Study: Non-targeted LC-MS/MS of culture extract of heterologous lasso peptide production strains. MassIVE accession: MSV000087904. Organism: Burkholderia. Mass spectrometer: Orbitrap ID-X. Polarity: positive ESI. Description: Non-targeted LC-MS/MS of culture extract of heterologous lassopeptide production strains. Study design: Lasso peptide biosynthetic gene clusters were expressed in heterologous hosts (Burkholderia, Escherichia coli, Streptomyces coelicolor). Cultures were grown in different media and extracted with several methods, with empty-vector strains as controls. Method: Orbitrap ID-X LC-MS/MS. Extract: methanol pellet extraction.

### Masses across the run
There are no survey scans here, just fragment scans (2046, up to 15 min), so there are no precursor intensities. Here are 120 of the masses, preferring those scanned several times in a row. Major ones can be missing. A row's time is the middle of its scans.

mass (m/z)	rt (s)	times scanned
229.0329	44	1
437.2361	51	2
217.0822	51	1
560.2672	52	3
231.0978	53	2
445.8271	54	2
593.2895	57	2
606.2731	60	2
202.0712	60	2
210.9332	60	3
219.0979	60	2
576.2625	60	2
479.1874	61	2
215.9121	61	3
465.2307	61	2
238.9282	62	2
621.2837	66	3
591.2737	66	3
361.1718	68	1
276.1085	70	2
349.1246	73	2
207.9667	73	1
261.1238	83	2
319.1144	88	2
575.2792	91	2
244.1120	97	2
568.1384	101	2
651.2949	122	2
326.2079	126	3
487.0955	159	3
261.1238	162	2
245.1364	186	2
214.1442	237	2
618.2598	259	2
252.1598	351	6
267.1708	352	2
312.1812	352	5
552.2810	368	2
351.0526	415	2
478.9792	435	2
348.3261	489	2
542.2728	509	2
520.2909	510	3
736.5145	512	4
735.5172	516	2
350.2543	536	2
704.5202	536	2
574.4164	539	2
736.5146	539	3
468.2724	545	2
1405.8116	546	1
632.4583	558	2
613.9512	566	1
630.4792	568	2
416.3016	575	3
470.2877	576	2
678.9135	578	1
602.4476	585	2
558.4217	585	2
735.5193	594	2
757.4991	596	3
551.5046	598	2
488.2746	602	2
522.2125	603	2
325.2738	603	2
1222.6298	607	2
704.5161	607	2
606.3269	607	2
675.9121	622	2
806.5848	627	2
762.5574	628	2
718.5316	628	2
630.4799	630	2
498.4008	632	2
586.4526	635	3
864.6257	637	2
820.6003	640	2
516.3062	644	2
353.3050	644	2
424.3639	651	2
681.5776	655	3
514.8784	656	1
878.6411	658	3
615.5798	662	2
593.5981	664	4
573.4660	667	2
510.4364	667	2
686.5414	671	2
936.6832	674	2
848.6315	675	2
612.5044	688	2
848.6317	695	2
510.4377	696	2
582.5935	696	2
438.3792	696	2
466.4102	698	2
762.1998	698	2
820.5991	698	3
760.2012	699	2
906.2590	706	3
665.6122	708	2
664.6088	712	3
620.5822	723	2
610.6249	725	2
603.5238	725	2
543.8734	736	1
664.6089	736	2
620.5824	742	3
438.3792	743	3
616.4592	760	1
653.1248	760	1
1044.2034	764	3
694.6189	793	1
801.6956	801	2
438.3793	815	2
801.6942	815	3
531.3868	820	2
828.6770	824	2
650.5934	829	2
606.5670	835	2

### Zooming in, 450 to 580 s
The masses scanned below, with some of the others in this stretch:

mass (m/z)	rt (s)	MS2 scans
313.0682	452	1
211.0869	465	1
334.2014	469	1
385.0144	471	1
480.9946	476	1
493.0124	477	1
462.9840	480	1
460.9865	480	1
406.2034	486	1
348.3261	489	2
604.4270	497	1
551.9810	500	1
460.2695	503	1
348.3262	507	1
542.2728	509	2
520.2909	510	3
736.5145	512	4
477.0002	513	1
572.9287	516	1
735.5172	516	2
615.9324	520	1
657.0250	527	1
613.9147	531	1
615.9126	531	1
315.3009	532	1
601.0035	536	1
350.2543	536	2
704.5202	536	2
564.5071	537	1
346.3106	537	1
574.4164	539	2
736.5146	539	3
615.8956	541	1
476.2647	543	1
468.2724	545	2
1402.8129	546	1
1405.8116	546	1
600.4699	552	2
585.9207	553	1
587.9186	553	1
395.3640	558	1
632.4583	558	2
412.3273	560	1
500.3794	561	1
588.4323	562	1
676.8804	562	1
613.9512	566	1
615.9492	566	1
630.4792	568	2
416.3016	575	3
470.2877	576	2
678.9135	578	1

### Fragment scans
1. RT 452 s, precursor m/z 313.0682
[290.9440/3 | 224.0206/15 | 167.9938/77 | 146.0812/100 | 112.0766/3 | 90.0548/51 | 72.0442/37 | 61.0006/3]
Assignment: Ion C13H17N2O3S2+, likely [M+H]+ of C13H16N2O3S2; structure open.
Peaks:
- 72.0442 C3H6NO+
- 90.0548 C3H8NO2+
- 146.0812 C6H12NO3+
- 167.9938 C7H6NS2+
- 224.0206 C10H10NOS2+ (C3H7NO2 lost)

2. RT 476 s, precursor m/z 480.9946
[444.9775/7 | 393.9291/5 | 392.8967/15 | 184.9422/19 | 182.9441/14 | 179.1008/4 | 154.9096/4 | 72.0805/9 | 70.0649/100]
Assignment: By mass alone: 72.0805 C4H10N+, 70.0649 C4H8N+. Possible markers: 70.0649 (proline immonium). No formula scored well. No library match.

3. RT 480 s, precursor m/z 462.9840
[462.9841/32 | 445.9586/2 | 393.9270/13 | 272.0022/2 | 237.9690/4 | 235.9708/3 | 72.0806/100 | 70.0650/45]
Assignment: By mass alone: 72.0806 C4H10N+, 70.0650 C4H8N+. Possible markers: 70.0650 (proline immonium). No formula scored well. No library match.

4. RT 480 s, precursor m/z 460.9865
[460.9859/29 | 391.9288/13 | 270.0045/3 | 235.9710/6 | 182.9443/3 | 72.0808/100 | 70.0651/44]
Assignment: By mass alone: 72.0808 C4H10N+, 70.0651 C4H8N+. Possible markers: 70.0651 (proline immonium). No formula scored well. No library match.

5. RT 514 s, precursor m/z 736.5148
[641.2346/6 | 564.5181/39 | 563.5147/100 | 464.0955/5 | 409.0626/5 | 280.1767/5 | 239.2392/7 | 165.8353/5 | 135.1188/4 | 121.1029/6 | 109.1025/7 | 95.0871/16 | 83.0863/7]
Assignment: Best ion formula, uncertain: C38H75NO10P+.
Peaks:
- 83.0863 C6H11+
- 563.5147 C33H72O4P+

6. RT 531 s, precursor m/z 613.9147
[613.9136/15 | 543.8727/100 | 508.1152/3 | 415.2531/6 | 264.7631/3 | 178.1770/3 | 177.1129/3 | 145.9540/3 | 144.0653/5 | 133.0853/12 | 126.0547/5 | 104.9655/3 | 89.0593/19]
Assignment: By mass alone: 144.0653 C6H10NO3+, 126.0547 C6H8NO2+, 89.0593 C4H9O2+. Possible markers: 89.0593 (polyethylene glycol unit). No formula scored well. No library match.

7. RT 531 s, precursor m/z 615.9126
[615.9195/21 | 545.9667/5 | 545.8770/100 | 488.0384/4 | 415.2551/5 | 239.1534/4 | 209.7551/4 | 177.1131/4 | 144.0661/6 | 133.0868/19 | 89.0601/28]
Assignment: By mass alone: 144.0661 C6H10NO3+, 89.0601 C4H9O2+. Possible markers: 89.0601 (polyethylene glycol unit). No formula scored well. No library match.

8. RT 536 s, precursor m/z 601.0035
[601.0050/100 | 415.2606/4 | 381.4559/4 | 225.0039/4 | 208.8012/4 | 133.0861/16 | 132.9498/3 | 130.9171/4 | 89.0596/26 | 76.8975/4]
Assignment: By mass alone: 89.0596 C4H9O2+. Possible markers: 89.0596 (polyethylene glycol unit). No formula scored well. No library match.

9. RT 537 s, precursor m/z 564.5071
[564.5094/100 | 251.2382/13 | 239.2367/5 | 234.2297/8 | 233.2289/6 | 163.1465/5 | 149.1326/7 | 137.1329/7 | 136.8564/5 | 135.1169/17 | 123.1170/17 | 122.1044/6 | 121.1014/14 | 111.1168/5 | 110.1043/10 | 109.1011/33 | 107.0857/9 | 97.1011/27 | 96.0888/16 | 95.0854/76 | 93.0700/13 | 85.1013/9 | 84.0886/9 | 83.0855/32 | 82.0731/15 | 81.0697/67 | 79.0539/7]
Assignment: By mass alone: 149.1326 C11H17+, 137.1329 C10H17+, 135.1169 C10H15+, 123.1170 C9H15+, 121.1014 C9H13+, 111.1168 C8H15+, 109.1011 C8H13+, 107.0857 C8H11+, 97.1011 C7H13+, 95.0854 C7H11+, 93.0700 C7H9+, 85.1013 C6H13+, 83.0855 C6H11+, 81.0697 C6H9+, 79.0539 C6H7+. No formula scored well. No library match.

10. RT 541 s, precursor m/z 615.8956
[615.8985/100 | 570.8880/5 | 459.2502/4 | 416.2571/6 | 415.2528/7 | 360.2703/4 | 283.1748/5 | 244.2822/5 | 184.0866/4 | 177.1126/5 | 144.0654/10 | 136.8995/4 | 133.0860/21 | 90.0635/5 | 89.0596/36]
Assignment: By mass alone: 144.0654 C6H10NO3+, 89.0596 C4H9O2+. Possible markers: 89.0596 (polyethylene glycol unit). No formula scored well. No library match.

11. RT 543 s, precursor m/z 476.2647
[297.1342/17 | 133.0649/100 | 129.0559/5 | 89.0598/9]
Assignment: Best ion formula, uncertain: C26H38NO7+.
Peaks:
- 133.0649 C9H9O+
- 297.1342 C15H21O6+

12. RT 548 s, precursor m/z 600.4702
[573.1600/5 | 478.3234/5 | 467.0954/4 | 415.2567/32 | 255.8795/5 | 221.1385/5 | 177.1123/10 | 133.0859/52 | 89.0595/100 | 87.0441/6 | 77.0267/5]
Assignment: Likely Polidocanol, CCCCCCCCCCCCOCCOCCOCCOCCOCCOCCOCCOCCOCCO or a close isomer (C30H62O10, [M+NH4]+).
Peaks:
- 87.0441 C4H7O2+
- 89.0595 C4H9O2+
- 177.1123 C8H17O4+
- 221.1385 C10H21O5+

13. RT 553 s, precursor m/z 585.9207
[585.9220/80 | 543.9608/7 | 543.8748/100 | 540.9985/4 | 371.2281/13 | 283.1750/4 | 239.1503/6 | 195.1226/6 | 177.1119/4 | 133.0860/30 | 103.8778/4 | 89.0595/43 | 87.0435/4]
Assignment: By mass alone: 89.0595 C4H9O2+. Possible markers: 89.0595 (polyethylene glycol unit). No formula scored well. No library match.

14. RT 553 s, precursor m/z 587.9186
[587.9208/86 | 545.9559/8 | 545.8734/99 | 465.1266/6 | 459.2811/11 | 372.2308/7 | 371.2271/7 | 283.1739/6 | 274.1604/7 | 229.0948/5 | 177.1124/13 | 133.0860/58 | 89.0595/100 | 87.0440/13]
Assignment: By mass alone: 89.0595 C4H9O2+, 87.0440 C4H7O2+. Possible markers: 89.0595 (polyethylene glycol unit). No formula scored well. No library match.

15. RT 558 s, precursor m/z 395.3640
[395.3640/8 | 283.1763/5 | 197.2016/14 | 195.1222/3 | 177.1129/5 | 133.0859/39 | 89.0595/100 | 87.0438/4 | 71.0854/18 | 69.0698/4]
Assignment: Ion formula C24H47N2O2+; adduct and structure open. This scan alone may not settle the call.
Peaks:
- 71.0854 C5H11+
- 197.2016 C12H25N2+
- 395.3640 C24H47N2O2+ (precursor)

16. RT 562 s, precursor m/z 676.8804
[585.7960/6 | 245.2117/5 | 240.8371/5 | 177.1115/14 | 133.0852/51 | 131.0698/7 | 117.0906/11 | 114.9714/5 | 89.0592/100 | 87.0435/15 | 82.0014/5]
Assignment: By mass alone: 89.0592 C4H9O2+, 87.0435 C4H7O2+. Possible markers: 89.0592 (polyethylene glycol unit). No formula scored well. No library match.

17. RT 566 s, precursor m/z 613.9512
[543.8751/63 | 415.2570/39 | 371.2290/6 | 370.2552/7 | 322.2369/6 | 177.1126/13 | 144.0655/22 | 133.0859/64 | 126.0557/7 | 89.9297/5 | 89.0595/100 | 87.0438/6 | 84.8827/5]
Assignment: By mass alone: 144.0655 C6H10NO3+, 89.0595 C4H9O2+, 87.0438 C4H7O2+. Possible markers: 89.0595 (polyethylene glycol unit). No formula scored well. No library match.

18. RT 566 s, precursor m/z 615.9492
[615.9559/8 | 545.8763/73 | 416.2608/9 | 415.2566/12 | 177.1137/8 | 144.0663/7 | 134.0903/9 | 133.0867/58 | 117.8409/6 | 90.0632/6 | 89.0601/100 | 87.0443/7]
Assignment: By mass alone: 89.0601 C4H9O2+, 87.0443 C4H7O2+. Possible markers: 89.0601 (polyethylene glycol unit). No formula scored well. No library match.

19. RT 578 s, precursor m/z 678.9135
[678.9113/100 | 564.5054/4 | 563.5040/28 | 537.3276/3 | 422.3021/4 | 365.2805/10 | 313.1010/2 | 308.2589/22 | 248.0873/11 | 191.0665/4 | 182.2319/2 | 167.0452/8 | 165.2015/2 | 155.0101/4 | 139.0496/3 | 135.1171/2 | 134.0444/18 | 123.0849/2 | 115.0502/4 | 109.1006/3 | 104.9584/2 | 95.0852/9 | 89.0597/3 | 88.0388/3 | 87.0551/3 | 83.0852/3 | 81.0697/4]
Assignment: By mass alone: 139.0496 C6H7N2O2+, 135.1171 C10H15+, 115.0502 C4H7N2O2+, 109.1006 C8H13+, 95.0852 C7H11+, 89.0597 C4H9O2+, 88.0388 C3H6NO2+, 87.0551 C3H7N2O+, 83.0852 C6H11+, 81.0697 C6H9+. No formula scored well. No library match.

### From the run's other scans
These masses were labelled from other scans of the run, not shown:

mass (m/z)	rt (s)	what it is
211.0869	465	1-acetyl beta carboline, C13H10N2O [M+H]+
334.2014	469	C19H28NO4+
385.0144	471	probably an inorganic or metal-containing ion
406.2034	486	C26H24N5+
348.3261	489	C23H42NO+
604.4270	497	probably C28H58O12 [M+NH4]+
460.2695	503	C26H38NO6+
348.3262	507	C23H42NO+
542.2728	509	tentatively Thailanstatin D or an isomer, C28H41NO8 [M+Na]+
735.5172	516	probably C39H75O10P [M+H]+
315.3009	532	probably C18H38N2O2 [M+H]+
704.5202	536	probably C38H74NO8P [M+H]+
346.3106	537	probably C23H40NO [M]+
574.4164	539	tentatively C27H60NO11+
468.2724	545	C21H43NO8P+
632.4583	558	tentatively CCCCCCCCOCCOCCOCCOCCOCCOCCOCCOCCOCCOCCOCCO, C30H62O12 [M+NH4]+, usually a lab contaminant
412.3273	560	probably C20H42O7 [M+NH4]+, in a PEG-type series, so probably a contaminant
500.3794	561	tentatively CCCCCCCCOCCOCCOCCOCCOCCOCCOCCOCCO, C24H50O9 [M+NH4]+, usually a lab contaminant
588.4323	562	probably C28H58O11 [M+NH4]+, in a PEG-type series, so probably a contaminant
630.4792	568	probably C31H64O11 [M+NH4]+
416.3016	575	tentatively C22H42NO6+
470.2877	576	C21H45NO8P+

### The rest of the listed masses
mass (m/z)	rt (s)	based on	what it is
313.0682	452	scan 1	probably C13H16N2O3S2 [M+H]+
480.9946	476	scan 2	unassigned
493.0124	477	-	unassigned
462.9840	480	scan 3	unassigned
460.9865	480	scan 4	unassigned
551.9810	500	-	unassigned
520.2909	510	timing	probably [M+H]+ of the molecule that gives 542.2728 (tentatively Thailanstatin D or an isomer)
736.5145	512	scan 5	tentatively C38H75NO10P+
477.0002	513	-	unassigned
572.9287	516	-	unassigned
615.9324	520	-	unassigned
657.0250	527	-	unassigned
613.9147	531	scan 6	unassigned
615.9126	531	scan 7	unassigned
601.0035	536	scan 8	unassigned
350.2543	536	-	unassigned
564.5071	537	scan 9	unassigned
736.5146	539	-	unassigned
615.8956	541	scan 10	unassigned
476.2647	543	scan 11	tentatively C26H38NO7+
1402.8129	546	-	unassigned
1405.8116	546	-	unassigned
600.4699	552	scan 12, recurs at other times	likely Polidocanol or an isomer, C30H62O10 [M+NH4]+, usually a lab contaminant (perhaps background, or a peak's tail)
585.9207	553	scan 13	unassigned
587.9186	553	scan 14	unassigned
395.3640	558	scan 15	probably C24H47N2O2+
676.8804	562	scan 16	unassigned
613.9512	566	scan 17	unassigned
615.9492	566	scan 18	unassigned
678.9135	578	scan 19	unassigned

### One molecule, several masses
- At 509 s, 2 masses probably come from one molecule, tentatively Thailanstatin D or an isomer (C28H41NO8): 542.2728 [M+Na]+ and 520.2909 [M+H]+.